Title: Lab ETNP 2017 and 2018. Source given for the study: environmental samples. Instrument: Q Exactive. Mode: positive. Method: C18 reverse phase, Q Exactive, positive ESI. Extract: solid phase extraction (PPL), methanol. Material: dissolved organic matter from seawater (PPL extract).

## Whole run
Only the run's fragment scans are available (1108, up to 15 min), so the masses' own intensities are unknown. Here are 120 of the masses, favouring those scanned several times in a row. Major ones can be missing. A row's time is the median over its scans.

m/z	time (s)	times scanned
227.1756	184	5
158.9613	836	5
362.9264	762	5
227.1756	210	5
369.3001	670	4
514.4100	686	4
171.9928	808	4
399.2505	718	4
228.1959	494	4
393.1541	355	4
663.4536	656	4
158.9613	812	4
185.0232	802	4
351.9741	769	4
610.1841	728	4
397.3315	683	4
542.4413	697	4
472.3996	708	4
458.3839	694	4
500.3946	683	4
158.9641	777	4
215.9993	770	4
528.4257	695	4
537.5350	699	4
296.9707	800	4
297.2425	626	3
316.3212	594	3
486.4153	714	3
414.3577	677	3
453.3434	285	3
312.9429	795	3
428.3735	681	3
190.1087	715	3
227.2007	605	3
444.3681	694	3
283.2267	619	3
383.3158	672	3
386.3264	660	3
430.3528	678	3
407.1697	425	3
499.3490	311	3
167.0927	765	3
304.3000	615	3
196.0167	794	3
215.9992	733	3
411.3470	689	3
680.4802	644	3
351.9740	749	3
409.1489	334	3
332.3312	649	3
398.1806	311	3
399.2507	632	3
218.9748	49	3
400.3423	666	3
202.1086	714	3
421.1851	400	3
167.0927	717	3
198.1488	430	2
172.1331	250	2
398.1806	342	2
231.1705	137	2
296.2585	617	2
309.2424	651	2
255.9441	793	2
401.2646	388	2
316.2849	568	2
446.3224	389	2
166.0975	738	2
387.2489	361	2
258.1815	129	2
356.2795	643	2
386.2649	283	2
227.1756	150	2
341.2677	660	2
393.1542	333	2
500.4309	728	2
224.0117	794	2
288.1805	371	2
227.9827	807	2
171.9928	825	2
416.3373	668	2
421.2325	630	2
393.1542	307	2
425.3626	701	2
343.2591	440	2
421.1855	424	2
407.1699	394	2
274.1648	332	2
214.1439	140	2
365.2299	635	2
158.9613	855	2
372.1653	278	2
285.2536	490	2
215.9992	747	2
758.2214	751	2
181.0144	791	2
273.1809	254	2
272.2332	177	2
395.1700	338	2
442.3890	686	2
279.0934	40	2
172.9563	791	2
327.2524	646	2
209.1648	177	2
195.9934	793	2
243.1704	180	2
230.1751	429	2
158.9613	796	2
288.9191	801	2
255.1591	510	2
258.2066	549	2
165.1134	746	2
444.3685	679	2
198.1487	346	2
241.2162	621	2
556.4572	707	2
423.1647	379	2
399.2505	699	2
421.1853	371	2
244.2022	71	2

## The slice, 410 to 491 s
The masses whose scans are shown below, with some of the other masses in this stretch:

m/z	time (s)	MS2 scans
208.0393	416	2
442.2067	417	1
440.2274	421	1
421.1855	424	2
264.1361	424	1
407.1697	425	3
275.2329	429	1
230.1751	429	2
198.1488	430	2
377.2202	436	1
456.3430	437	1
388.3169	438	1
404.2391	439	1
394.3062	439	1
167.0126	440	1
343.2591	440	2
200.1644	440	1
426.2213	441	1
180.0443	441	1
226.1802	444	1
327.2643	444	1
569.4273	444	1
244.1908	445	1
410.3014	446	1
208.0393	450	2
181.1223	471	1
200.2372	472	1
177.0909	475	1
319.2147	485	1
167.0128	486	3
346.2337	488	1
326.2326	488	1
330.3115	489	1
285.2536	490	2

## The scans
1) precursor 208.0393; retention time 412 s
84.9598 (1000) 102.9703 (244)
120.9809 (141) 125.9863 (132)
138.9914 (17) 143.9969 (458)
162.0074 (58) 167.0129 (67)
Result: Probably not a sample metabolite as such: calcium adduct ion, CaC7H10N3O2+.

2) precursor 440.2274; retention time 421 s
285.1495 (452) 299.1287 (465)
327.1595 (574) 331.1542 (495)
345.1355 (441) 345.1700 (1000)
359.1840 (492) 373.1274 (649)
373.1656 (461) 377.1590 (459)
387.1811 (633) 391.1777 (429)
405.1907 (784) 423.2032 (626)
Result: Composition C22H34NO8+; not identified further.

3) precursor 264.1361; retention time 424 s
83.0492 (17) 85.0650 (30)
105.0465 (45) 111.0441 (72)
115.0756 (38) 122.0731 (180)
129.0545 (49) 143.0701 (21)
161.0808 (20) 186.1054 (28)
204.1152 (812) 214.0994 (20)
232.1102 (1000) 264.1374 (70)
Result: Ion formula probably C12H23ClNO3+.
Peak assignments:
- 105.0465 C5H10Cl+
- 111.0441 C6H7O2+
- 122.0731 C5H13ClN+
- 129.0545 C6H9O3+
- 204.1152 C10H19ClNO+ (C2H4O2 lost)
- 232.1102 C11H19ClNO2+ (CH4O lost)
- 264.1374 C12H23ClNO3+ (precursor)

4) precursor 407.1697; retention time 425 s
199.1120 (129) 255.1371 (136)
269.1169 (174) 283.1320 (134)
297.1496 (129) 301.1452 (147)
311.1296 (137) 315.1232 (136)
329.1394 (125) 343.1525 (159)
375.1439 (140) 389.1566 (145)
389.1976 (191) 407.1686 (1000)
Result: C21H27O8+; most likely C21H26O8 as [M+H]+. No structure assigned.
Ranked candidates for C21H26O8 [M+H]+:
- Ailantinol A, COC(=O)C(C)C1CC(=O)OC2CC3C(C)=CC(=O)C(O)C3(C)C3C(=O)OCC213, p=26%
- COC(=O)CC1C(C)C(=O)OC2CC3C(C)=CC(=O)C(O)C3(C)C3C(=O)OCC213, p=4%
- C=C1C(O)C2(O)OCC34C(CC5C(C)=CC(=O)C(O)C5(C)C23)OC(=O)C(OC)C14, p=3%
- other, p=67%
Peak assignments:
- 199.1120 C14H15O+
- 269.1169 C17H17O3+
- 297.1496 C19H21O3+
- 315.1232 C18H19O5+ (C3H8O3 lost)
- 329.1394 C19H21O5+ (C2H6O3 lost)
- 375.1439 C20H23O7+ (CH4O lost)
- 407.1686 C21H27O8+ (precursor)

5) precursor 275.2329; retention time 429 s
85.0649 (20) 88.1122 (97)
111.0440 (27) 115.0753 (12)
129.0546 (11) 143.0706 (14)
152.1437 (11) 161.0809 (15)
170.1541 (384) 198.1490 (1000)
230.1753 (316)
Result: Ion formula probably C14H31N2O3+.
Ranked candidates for C14H27NO3 [M+NH4]+:
- 7-(heptylamino)-7-oxoheptanoic acid, CCCCCCCNC(=O)CCCCCC(=O)O, p=42%
- 8-(hexylamino)-8-oxooctanoic acid, CCCCCCNC(=O)CCCCCCC(=O)O, p=7%
- other, p=51%
Peak assignments:
- 88.1122 C5H14N+
- 170.1541 C10H20NO+
- 198.1490 C11H20NO2+
- 230.1753 C12H24NO3+ (C2H7N lost)

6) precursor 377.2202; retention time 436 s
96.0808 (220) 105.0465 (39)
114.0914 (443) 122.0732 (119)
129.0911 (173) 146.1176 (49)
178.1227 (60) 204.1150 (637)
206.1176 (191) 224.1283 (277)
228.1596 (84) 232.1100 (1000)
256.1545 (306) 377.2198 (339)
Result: Fragments with one fitting formula: 129.0911 C7H13O2+, 114.0914 C6H12NO+, 96.0808 C6H10N+. No confident formula. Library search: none.

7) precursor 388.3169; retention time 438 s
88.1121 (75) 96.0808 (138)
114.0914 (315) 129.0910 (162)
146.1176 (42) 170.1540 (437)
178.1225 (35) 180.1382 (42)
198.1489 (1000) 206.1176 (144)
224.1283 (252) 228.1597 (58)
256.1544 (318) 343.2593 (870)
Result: Ion formula probably C20H42N3O4+.
Peak assignments:
- 88.1121 C5H14N+
- 96.0808 C6H10N+
- 114.0914 C6H12NO+
- 129.0910 C7H13O2+
- 146.1176 C7H16NO2+
- 170.1540 C10H20NO+
- 180.1382 C11H18NO+
- 198.1489 C11H20NO2+
- 206.1176 C12H16NO2+
- 228.1597 C12H22NO3+
- 343.2593 C18H35N2O4+ (C2H7N lost)

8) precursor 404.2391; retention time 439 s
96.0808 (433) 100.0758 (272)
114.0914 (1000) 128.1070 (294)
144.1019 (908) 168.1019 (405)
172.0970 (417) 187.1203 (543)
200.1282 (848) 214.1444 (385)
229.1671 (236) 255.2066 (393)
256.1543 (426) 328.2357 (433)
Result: Fragments with one fitting formula: 172.0970 C8H14NO3+, 144.1019 C7H14NO2+, 128.1070 C7H14NO+, 114.0914 C6H12NO+, 100.0758 C5H10NO+, 96.0808 C6H10N+. Formula candidates: C18H34N3O7+ 0.46. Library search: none.

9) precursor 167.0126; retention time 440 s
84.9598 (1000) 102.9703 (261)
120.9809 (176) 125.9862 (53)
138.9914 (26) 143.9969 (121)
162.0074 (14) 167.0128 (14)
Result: Reads as inorganic or metal-containing ion.

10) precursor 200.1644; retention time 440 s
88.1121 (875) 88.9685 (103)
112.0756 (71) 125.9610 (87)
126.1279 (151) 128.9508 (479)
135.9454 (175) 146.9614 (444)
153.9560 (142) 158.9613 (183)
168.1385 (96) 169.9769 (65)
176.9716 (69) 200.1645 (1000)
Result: Composition C11H22NO2+; not identified further. This scan alone may not settle the call.

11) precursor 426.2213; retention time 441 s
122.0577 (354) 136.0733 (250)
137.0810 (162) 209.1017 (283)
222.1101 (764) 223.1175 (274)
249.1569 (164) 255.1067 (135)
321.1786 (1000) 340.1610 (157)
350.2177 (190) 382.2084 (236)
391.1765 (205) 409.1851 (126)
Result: Fragments with one fitting formula: 137.0810 C5H13O4+. No confident formula. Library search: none.

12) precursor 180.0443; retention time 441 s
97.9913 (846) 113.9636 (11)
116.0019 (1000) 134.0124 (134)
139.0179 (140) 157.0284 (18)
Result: Probably not a sample metabolite as such: calcium adduct ion, CaC6H10N3O+.

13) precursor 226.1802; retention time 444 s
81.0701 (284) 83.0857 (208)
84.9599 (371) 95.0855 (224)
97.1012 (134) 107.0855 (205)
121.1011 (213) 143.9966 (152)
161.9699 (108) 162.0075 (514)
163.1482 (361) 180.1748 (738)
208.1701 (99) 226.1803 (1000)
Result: Ion formula probably C13H24NO2+.
Peak assignments:
- 81.0701 C6H9+
- 83.0857 C6H11+
- 95.0855 C7H11+
- 97.1012 C7H13+
- 107.0855 C8H11+
- 121.1011 C9H13+
- 163.1482 C12H19+ (CH5NO2 lost)
- 180.1748 C12H22N+ (CH2O2 lost)
- 208.1701 C13H22NO+ (H2O lost)
- 226.1803 C13H24NO2+ (precursor)

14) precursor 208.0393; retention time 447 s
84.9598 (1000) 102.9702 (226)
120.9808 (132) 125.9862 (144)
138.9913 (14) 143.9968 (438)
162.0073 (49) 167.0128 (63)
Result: Probably not a sample metabolite as such: calcium adduct ion, CaC7H10N3O2+.

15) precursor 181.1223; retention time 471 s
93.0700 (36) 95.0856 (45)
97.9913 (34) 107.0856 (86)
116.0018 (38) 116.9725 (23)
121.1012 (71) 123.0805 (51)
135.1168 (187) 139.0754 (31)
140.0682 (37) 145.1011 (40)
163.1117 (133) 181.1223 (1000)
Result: [M+H]+ of C11H16O2, probably Dihydroactinidiolide, CC1(C)CCCC2(C)OC(=O)C=C12. Likely class: Benzofurans.
Ranked candidates for C11H16O2 [M+H]+:
- Dihydroactinidiolide, CC1(C)CCCC2(C)OC(=O)C=C12, p=82%
- other, p=18%
Peak assignments:
- 93.0700 C7H9+ (C4H8O2 lost)
- 95.0856 C7H11+ (C4H6O2 lost)
- 107.0856 C8H11+ (C3H6O2 lost)
- 121.1012 C9H13+ (C2H4O2 lost)
- 123.0805 C8H11O+ (C3H6O lost)
- 135.1168 C10H15+ (CH2O2 lost)
- 139.0754 C8H11O2+ (C3H6 lost)
- 145.1011 C11H13+ (2 H2O lost)
- 163.1117 C11H15O+ (H2O lost)
- 181.1223 C11H17O2+ (precursor)

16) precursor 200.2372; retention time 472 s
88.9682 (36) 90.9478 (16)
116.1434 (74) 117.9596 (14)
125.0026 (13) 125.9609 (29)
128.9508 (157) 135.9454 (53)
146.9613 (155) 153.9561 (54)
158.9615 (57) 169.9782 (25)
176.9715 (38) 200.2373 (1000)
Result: Ion formula probably C13H30N+. This spectrum alone may not be enough to confirm it.

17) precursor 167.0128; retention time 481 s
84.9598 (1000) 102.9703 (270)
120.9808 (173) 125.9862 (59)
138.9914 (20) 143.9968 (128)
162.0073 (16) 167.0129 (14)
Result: Reads as inorganic or metal-containing ion.

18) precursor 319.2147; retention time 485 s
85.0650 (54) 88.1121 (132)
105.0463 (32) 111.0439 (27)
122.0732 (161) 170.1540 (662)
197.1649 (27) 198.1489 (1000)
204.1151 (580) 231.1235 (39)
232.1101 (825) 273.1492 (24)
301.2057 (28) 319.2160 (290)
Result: Fragments with one fitting formula: 170.1540 C10H20NO+, 88.1121 C5H14N+, 85.0650 C5H9O+. Formula candidates: C16H32ClN2O2+ 0.11. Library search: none.

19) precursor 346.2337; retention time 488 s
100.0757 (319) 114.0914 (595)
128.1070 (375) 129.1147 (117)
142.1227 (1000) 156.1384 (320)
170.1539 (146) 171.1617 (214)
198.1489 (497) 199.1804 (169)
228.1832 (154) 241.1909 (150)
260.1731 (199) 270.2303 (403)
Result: C16H32N3O5+; most likely C16H31N3O5 as [M+H]+. No structure assigned.
Peak assignments:
- 100.0757 C5H10NO+
- 114.0914 C6H12NO+
- 128.1070 C7H14NO+
- 142.1227 C8H16NO+
- 156.1384 C9H18NO+
- 170.1539 C10H20NO+
- 198.1489 C11H20NO2+
- 199.1804 C11H23N2O+
- 241.1909 C13H25N2O2+

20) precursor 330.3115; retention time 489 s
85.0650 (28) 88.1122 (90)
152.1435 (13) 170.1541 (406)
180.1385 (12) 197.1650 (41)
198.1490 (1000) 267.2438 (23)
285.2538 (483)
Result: Mass differences fit C2H7N to 285.2538. Fragments with one fitting formula: 170.1541 C10H20NO+, 88.1122 C5H14N+. Formula candidates: C18H40N3O2+ 0.25. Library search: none.

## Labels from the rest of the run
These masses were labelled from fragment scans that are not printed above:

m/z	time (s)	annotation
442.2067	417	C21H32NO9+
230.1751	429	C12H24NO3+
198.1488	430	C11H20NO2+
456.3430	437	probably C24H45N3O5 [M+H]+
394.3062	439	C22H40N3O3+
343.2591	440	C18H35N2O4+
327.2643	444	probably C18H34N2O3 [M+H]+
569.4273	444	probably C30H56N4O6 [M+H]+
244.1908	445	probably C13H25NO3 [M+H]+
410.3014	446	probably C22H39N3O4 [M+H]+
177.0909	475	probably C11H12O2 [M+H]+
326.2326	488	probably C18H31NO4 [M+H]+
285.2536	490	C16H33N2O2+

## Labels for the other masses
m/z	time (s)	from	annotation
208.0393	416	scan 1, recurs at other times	probably a calcium adduct ion (perhaps background, or a peak's tail)
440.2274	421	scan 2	probably C22H34NO8+
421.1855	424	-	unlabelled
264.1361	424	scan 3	tentatively C12H23ClNO3+
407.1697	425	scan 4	probably C21H26O8 [M+H]+
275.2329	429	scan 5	tentatively C14H31N2O3+
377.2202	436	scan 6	unlabelled
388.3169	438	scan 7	tentatively C20H42N3O4+
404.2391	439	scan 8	unlabelled
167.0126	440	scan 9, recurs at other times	probably an inorganic or metal-containing ion (perhaps background, or a peak's tail)
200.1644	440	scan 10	probably C11H22NO2+
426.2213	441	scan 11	unlabelled
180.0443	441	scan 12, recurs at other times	probably a calcium adduct ion (perhaps background, or a peak's tail)
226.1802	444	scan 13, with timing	probably [M+H-H2O]+ of the molecule that gives 244.1908 (C13H25NO3)
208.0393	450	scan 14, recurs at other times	probably a calcium adduct ion (perhaps background, or a peak's tail)
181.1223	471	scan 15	likely Dihydroactinidiolide, C11H16O2 [M+H]+
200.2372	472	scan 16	tentatively C13H30N+
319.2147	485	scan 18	unlabelled
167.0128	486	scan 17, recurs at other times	probably an inorganic or metal-containing ion (perhaps background, or a peak's tail)
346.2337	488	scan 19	probably C16H31N3O5 [M+H]+
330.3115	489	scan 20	unlabelled

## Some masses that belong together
- At 445 s, 2 masses probably come from one molecule, C13H25NO3: 244.1908 [M+H]+ and 226.1802 [M+H-H2O]+.